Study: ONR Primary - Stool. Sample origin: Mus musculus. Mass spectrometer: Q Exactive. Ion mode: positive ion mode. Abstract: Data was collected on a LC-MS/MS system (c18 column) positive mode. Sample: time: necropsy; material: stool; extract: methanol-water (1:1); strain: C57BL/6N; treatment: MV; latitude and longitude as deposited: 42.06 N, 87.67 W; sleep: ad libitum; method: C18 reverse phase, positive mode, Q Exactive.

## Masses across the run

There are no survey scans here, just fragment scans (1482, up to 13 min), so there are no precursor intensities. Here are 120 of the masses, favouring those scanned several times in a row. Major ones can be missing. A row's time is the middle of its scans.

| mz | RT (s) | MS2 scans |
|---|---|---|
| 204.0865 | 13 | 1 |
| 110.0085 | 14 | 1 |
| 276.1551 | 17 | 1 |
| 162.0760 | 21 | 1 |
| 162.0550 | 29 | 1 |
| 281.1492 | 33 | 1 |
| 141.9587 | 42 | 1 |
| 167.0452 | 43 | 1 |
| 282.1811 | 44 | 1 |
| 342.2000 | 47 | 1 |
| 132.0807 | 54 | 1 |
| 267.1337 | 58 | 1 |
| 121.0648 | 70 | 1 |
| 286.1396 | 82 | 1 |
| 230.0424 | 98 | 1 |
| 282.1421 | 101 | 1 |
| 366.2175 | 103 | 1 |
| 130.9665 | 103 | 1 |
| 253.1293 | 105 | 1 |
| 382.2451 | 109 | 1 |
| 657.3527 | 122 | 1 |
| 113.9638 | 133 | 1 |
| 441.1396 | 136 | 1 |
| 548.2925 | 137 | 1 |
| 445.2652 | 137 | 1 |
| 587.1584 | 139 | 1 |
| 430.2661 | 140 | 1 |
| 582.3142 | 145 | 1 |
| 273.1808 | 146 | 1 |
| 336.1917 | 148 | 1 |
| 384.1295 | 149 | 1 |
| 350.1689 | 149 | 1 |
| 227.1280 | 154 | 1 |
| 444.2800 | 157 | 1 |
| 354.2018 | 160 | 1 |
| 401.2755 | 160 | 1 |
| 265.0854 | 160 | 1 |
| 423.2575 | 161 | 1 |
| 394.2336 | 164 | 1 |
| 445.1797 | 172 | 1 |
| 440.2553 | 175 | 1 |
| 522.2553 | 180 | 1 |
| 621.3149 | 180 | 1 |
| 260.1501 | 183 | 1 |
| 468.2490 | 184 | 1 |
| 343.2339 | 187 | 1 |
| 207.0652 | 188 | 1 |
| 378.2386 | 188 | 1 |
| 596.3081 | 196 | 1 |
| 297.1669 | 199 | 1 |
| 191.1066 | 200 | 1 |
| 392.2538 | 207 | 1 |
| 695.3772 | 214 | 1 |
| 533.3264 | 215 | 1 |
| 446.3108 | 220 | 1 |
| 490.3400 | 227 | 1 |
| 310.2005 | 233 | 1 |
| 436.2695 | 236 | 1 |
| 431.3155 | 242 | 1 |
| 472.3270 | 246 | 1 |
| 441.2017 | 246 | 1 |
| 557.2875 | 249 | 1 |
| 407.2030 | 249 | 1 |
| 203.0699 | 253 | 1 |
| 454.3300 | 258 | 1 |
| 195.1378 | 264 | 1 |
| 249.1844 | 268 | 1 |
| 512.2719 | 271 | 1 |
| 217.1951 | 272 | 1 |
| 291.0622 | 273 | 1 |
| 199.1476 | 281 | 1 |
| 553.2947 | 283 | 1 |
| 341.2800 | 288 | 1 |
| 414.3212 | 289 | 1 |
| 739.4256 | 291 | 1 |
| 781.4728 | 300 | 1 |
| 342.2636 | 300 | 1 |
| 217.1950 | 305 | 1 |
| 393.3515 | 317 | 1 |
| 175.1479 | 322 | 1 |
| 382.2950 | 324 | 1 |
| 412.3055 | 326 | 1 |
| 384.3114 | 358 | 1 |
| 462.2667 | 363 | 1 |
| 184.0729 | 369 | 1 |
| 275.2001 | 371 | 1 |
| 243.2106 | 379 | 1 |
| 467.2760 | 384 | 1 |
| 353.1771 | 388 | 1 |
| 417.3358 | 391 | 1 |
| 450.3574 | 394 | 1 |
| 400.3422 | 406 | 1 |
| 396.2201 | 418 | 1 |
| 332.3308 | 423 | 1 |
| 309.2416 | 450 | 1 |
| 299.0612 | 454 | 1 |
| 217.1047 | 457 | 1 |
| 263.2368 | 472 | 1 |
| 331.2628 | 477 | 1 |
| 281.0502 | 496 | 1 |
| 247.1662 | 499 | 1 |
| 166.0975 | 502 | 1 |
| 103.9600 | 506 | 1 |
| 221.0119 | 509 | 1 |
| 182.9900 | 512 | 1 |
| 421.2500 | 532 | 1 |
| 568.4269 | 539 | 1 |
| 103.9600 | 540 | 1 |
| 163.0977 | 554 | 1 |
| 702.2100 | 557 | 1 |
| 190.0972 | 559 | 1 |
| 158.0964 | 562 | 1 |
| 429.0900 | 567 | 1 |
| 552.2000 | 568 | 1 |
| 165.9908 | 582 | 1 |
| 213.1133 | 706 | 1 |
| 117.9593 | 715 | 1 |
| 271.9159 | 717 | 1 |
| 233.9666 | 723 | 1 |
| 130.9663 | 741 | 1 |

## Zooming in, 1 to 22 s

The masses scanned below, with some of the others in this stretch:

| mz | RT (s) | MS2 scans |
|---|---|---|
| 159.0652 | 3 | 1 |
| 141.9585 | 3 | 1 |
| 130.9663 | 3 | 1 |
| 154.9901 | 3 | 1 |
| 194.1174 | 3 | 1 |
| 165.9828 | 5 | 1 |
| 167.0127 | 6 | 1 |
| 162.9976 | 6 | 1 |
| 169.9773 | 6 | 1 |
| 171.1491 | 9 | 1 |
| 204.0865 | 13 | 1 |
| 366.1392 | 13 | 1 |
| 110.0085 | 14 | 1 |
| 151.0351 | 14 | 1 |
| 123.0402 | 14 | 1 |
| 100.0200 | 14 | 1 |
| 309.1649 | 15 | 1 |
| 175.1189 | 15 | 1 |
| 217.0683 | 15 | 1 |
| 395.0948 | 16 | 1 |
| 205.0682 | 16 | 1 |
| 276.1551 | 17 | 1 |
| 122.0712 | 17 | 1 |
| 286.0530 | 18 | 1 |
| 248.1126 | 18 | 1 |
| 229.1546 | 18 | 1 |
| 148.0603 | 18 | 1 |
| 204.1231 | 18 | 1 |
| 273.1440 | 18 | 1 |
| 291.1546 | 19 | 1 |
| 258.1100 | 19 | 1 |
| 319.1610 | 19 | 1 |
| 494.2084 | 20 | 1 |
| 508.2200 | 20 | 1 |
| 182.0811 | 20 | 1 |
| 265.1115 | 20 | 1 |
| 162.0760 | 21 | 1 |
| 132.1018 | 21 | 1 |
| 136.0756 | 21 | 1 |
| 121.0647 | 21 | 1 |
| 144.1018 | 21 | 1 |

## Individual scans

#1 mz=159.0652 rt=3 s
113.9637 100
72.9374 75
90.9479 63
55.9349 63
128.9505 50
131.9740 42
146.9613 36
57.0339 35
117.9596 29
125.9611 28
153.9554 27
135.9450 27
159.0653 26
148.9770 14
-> Reads as inorganic or metal-containing ion. This scan alone may not settle the call. Confidence 0.78.

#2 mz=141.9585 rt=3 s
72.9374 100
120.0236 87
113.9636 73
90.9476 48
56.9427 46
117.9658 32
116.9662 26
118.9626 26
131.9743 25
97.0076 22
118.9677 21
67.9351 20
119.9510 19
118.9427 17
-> Reads as inorganic or metal-containing ion. Confidence 0.80.

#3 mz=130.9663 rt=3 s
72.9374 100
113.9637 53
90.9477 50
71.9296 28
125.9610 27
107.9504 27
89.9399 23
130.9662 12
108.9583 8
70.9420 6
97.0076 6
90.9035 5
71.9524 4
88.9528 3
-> Reads as inorganic or metal-containing ion. Confidence 0.80.

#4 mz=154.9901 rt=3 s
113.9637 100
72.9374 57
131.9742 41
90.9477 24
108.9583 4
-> Reads as inorganic or metal-containing ion. Confidence 0.80.

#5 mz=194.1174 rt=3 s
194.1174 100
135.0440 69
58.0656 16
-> Tentatively (4-carboxyphenyl)methyl-trimethylazanium, C[N+](C)(C)Cc1ccc(C(=O)O)cc1 or a related isomer (C11H16NO2, [M]+). Confidence 0.52.
Fragment ions:
- 194.1174 C11H16NO2+ (precursor)
- 135.0440 C8H7O2+ (loss of C3H9N)
- 58.0656 C3H8N+
Chance of each structure for C11H16NO2 [M]+:
- 35% (4-carboxyphenyl)methyl-trimethylazanium, C[N+](C)(C)Cc1ccc(C(=O)O)cc1
- 6% (3-carboxyphenyl)methyl-trimethylazanium, C[N+](C)(C)Cc1cccc(C(=O)O)c1
- 59% not listed

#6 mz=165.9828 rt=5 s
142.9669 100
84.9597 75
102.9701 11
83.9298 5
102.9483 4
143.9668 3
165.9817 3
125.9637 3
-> Reads as inorganic or metal-containing ion. Confidence 0.80.

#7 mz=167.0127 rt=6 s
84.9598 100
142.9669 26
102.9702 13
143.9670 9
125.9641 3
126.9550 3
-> Reads as inorganic or metal-containing ion. Confidence 0.80.

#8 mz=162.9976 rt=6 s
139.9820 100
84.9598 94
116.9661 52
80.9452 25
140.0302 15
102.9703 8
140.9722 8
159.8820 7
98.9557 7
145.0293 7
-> Reads as inorganic or metal-containing ion. Confidence 0.80.

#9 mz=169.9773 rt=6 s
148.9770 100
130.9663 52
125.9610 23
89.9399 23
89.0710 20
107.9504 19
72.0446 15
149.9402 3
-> Reads as inorganic or metal-containing ion. Confidence 0.80.

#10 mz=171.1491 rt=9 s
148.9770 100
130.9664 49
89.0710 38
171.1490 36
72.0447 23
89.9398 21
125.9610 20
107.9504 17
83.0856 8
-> Ion formula probably C9H19N2O+. Much of the strong signal is not assigned to this ion.

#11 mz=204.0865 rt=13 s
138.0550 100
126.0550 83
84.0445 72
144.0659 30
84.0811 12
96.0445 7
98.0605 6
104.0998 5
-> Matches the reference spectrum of N-acetylglucosamine. Formula C8H15NO6, ion [M+H-H2O]+, structure CC(=O)NC1C(O)OC(CO)C(O)C1O. Belongs to Organic oxygen compounds / Organooxygen compounds.
Fragment ions:
- 144.0659 C6H10NO3+ (loss of C2H4O2)
- 138.0550 C7H8NO2+
- 126.0550 C6H8NO2+ (loss of C2H6O3)
- 98.0605 C5H8NO+
- 96.0445 C5H6NO+
- 84.0811 C5H10N+
- 84.0445 C4H6NO+

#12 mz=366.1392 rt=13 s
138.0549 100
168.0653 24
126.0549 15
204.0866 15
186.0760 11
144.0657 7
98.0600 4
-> Gal.beta.1-4GlcNAc, CC(=O)NC1C(O)OC(CO)C(OC2OC(CO)C(O)C(O)C2O)C1O or a close isomer (C14H25NO11, [M+H-H2O]+). Confidence 0.96.
Fragment ions:
- 204.0866 C8H14NO5+
- 186.0760 C8H12NO4+
- 168.0653 C8H10NO3+
- 144.0657 C6H10NO3+
- 138.0549 C7H8NO2+
- 126.0549 C6H8NO2+
- 98.0600 C5H8NO+
Chance of each structure for C14H25NO11 [M+H-H2O]+:
- 33% Gal.beta.1-4GlcNAc, CC(=O)NC1C(O)OC(CO)C(OC2OC(CO)C(O)C(O)C2O)C1O
- 6% Glycan Lacto-N-biose, CC(=O)NC1C(O)OC(CO)C(O)C1OC1OC(CO)C(O)C(O)C1O
- 61% not listed

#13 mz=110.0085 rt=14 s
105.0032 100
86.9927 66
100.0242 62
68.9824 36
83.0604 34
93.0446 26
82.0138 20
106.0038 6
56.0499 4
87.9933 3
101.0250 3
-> Reads as magnesium adduct ion (MgC3H4NO2+). Confidence 0.96.

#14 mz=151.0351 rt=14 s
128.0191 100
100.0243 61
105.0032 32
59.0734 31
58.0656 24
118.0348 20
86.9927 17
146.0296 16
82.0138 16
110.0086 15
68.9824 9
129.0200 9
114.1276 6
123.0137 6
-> Reads as magnesium adduct ion (MgC5H7N2O2+). Confidence 0.79.

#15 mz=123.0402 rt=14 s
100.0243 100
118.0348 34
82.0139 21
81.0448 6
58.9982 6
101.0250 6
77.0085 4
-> Reads as magnesium adduct ion (MgC4H7N2O+). Confidence 0.89.

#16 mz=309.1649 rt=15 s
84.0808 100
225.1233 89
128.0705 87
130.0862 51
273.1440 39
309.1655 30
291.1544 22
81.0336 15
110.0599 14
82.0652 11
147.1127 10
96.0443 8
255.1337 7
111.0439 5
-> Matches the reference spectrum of fructosyl-lysine. Formula C12H24N2O7, ion [M+H]+, structure NC(CCCCNCC(=O)C(O)C(O)C(O)CO)C(=O)O. Class: Organic acids and derivatives / Carboxylic acids and derivatives.
Fragment ions:
- 309.1655 C12H25N2O7+ (precursor)
- 291.1544 C12H23N2O6+ (loss of H2O)
- 273.1440 C12H21N2O5+ (loss of 2 H2O)
- 255.1337 C12H19N2O4+ (loss of 3 H2O)
- 225.1233 C11H17N2O3+
- 147.1127 C6H15N2O2+ (piece *NCCCCC(N)C(=O)O)
- 130.0862 C6H12NO2+ (piece *CCCCC(N)C(=O)O)
- 128.0705 C6H10NO2+
- 111.0439 C6H7O2+
- 110.0599 C6H8NO+
- 96.0443 C5H6NO+
- 84.0808 C5H10N+
- 82.0652 C5H8N+
- 81.0336 C5H5O+

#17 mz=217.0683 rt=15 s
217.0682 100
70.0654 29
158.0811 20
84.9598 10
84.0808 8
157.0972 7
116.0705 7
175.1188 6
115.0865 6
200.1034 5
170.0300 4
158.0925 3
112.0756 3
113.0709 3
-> Low-mass fragments fit 113.0709 C5H9N2O+, 112.0756 C6H10NO+, 70.0654 C4H8N+. Formula: undetermined. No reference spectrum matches.

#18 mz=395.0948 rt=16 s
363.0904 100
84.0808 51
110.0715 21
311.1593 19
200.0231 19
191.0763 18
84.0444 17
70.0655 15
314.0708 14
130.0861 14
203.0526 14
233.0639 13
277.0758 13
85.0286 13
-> Low-mass fragments fit 130.0861 C6H12NO2+, 110.0715 C5H8N3+, 85.0286 C4H5O2+, 84.0808 C5H10N+, 84.0444 C4H6NO+, 70.0655 C4H8N+. Formula: undetermined. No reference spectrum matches.

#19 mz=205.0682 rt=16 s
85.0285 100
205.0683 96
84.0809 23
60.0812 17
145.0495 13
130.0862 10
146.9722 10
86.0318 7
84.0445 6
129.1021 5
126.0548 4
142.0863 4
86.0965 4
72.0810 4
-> Low-mass fragments fit 84.0809 C5H10N+, 84.0445 C4H6NO+. Formula: undetermined. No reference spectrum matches.

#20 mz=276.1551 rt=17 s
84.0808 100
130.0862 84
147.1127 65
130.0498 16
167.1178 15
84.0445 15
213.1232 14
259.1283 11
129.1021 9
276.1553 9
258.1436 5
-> C11H21N3O5, [M+H]+, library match (level 2). SMILES NC(CCCCNC(=O)CCC(N)C(=O)O)C(=O)O.
Fragment ions:
- 276.1553 C11H22N3O5+ (precursor)
- 259.1283 C11H19N2O5+ (loss of NH3)
- 213.1232 C10H17N2O3+ (loss of CH5NO2)
- 167.1178 C9H15N2O+
- 147.1127 C6H15N2O2+ (piece *NCCCCC(N)C(=O)O)
- 130.0862 C6H12NO2+ (piece *CCCCC(N)C(=O)O)
- 130.0498 C5H8NO3+ (piece *C(=O)CCC(N)C(=O)O)
- 129.1021 C6H13N2O+
- 84.0808 C5H10N+
- 84.0445 C4H6NO+

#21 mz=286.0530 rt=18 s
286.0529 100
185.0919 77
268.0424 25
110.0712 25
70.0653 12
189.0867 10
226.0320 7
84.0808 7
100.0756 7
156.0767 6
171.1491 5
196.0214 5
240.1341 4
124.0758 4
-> Ion formula probably C9H13NNaO8+.

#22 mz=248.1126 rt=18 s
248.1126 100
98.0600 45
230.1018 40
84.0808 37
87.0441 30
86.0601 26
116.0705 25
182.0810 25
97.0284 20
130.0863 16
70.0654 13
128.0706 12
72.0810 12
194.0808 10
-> Composition C10H18NO6+; not identified further. Confidence 1.00.
Fragment ions:
- 248.1126 C10H18NO6+ (precursor)
- 230.1018 C10H16NO5+ (loss of H2O)
- 194.0808 C10H12NO3+ (loss of 3 H2O)
- 182.0810 C9H12NO3+
- 130.0863 C6H12NO2+
- 128.0706 C6H10NO2+
- 116.0705 C5H10NO2+
- 98.0600 C5H8NO+
- 97.0284 C5H5O2+
- 87.0441 C4H7O2+
- 86.0601 C4H8NO+
- 84.0808 C5H10N+
- 72.0810 C4H10N+
- 70.0654 C4H8N+

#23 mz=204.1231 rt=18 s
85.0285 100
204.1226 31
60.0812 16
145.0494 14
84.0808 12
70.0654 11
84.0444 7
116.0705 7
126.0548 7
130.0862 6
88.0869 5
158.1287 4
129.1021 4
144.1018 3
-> Composition C9H18NO4+; not identified further. Confidence 1.00.
Fragment ions:
- 204.1226 C9H18NO4+ (precursor)
- 145.0494 C6H9O4+ (loss of C3H9N)
- 130.0862 C6H12NO2+ (loss of C3H6O2)
- 126.0548 C6H8NO2+
- 116.0705 C5H10NO2+ (loss of C4H8O2)
- 85.0285 C4H5O2+
- 84.0808 C5H10N+
- 84.0444 C4H6NO+
- 70.0654 C4H8N+
- 60.0812 C3H10N+

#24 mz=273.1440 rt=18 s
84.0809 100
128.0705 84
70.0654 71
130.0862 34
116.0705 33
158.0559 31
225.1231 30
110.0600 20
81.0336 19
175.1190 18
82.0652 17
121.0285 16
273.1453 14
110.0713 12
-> Comes out with scan 16, and together they fit one molecule, C12H24N2O7, as [M+H]+ there and [M+H-2H2O]+ here. That would make the ion C12H21N2O5+.
Fragment ions:
- 273.1453 C12H21N2O5+ (precursor)
- 225.1231 C11H17N2O3+ (loss of CH4O2)
- 130.0862 C6H12NO2+
- 128.0705 C6H10NO2+
- 121.0285 C7H5O2+
- 116.0705 C5H10NO2+
- 110.0600 C6H8NO+
- 84.0809 C5H10N+
- 82.0652 C5H8N+
- 81.0336 C5H5O+
- 70.0654 C4H8N+

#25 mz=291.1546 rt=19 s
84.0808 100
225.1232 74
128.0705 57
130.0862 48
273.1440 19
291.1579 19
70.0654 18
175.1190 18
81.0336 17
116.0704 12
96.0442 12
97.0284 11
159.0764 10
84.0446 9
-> Elutes with scan 16, and the two masses fit one molecule, C12H24N2O7, as [M+H]+ there and [M+H-H2O]+ here. So this ion is probably C12H23N2O6+.
Fragment ions:
- 291.1579 C12H23N2O6+ (precursor)
- 273.1440 C12H21N2O5+ (loss of H2O)
- 225.1232 C11H17N2O3+
- 159.0764 C6H11N2O3+
- 130.0862 C6H12NO2+
- 128.0705 C6H10NO2+
- 116.0704 C5H10NO2+
- 97.0284 C5H5O2+
- 96.0442 C5H6NO+
- 84.0808 C5H10N+
- 84.0446 C4H6NO+
- 81.0336 C5H5O+
- 70.0654 C4H8N+

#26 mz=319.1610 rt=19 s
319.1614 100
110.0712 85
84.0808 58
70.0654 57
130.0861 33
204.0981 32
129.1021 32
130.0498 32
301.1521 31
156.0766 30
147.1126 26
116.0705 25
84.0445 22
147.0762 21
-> Ion C12H23N4O6+, likely [M+H]+ of C12H22N4O6; structure open. Confidence 0.87. Likely class: Carboxylic acids and derivatives.
Fragment ions:
- 319.1614 C12H23N4O6+ (precursor)
- 204.0981 C7H14N3O4+
- 156.0766 C6H10N3O2+
- 147.1126 C6H15N2O2+
- 147.0762 C5H11N2O3+
- 130.0861 C6H12NO2+
- 130.0498 C5H8NO3+
- 129.1021 C6H13N2O+
- 116.0705 C5H10NO2+
- 110.0712 C5H8N3+
- 84.0808 C5H10N+
- 84.0445 C4H6NO+
- 70.0654 C4H8N+
Chance of each structure for C12H22N4O6 [M+H]+:
- 6% N=C(NCCCC(N)C(=O)O)NC(CCCC(=O)O)C(=O)O
- 4% Imidazolone A, NC(CCCN=C1NC(=O)C(CC(O)C(O)CO)N1)C(=O)O
- 90% not listed

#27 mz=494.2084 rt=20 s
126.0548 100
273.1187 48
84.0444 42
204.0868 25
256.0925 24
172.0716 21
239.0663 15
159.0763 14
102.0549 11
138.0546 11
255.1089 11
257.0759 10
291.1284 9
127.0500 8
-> Ion formula probably C18H32N5O11+. Confidence 0.55.
Fragment ions:
- 257.0759 C10H13N2O6+
- 256.0925 C10H14N3O5+
- 255.1089 C10H15N4O4+
- 239.0663 C10H11N2O5+
- 204.0868 C8H14NO5+
- 172.0716 C6H10N3O3+
- 159.0763 C6H11N2O3+
- 138.0546 C7H8NO2+
- 127.0500 C5H7N2O2+
- 126.0548 C6H8NO2+
- 102.0549 C4H8NO2+
- 84.0444 C4H6NO+
Chance of each structure for C18H31N5O11 [M+H]+:
- 8% CC(=O)NC1C(OC2C(O)C(CO)OC(OCCN=[N+]=[N-])C2NC(C)=O)OC(CO)C(O)C1O
- 6% CC(=O)NC1C(NC(=O)CC(N)C(=O)NCC(=O)NC(C(=O)O)C(C)O)OC(CO)C(O)C1O (in silico)
- 86% not listed

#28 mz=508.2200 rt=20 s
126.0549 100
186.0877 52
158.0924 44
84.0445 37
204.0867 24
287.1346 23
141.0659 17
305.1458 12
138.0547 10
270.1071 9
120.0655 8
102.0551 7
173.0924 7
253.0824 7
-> Low-mass fragments fit 173.0924 C7H13N2O3+, 158.0924 C6H12N3O2+, 141.0659 C6H9N2O2+, 138.0547 C7H8NO2+, 126.0549 C6H8NO2+, 120.0655 C4H10NO3+, 102.0551 C4H8NO2+, 84.0445 C4H6NO+. Formula: undetermined. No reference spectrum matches.

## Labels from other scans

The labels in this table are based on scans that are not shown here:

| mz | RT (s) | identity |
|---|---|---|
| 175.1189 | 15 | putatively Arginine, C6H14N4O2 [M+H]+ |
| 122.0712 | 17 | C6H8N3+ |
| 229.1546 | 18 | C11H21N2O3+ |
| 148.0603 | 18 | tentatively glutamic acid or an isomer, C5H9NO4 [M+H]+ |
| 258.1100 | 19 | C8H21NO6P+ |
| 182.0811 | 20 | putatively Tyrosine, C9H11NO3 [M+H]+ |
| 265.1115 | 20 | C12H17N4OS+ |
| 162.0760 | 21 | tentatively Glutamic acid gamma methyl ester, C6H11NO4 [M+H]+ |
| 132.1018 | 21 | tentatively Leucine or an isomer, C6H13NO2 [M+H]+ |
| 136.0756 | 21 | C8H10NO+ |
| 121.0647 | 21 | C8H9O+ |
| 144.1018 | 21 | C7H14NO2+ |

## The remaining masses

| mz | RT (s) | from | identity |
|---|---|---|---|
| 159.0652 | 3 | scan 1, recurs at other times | probably an inorganic or metal-containing ion (perhaps background, or a peak's tail) |
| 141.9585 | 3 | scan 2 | probably an inorganic or metal-containing ion |
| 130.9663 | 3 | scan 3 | probably an inorganic or metal-containing ion |
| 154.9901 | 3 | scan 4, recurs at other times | probably an inorganic or metal-containing ion (perhaps background, or a peak's tail) |
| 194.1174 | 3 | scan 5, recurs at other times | tentatively (4-carboxyphenyl)methyl-trimethylazanium or an isomer, C11H16NO2 [M]+, usually a lab contaminant (perhaps background, or a peak's tail) |
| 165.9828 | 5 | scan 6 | probably an inorganic or metal-containing ion |
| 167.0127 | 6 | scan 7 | probably an inorganic or metal-containing ion |
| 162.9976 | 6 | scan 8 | probably an inorganic or metal-containing ion |
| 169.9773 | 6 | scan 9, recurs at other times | probably an inorganic or metal-containing ion (perhaps background, or a peak's tail) |
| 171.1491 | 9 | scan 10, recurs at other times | tentatively C9H19N2O+ (the spectrum may be mixed) (perhaps background, or a peak's tail) |
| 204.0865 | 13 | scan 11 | putatively N-acetylglucosamine, C8H15NO6 [M+H-H2O]+ |
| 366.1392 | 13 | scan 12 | Gal.beta.1-4GlcNAc or an isomer, C14H25NO11 [M+H-H2O]+ |
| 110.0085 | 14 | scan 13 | probably a magnesium adduct ion |
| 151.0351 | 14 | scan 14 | probably a magnesium adduct ion |
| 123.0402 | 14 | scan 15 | probably a magnesium adduct ion |
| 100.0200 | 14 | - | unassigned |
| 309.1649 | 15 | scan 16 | putatively fructosyl-lysine, C12H24N2O7 [M+H]+ |
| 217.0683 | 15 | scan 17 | unassigned |
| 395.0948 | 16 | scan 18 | unassigned |
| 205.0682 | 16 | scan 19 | unassigned |
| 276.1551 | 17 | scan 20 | putatively NC(CCCCNC(=O)CCC(N)C(=O)O)C(=O)O, C11H21N3O5 [M+H]+ |
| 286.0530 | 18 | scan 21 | tentatively C9H13NNaO8+ |
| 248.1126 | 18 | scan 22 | C10H18NO6+ |
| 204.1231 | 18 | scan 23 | C9H18NO4+ |
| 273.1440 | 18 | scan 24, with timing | probably [M+H-2H2O]+ of the molecule that gives 309.1649 (putatively fructosyl-lysine) |
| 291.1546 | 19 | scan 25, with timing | probably [M+H-H2O]+ of the molecule that gives 309.1649 (putatively fructosyl-lysine) |
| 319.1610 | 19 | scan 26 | probably C12H22N4O6 [M+H]+ |
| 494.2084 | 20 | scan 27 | tentatively C18H32N5O11+ |
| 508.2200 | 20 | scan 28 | unassigned |

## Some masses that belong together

- At 15 s, 3 masses probably come from one molecule, putatively fructosyl-lysine (C12H24N2O7): 309.1649 [M+H]+, 291.1546 [M+H-H2O]+ and 273.1440 [M+H-2H2O]+.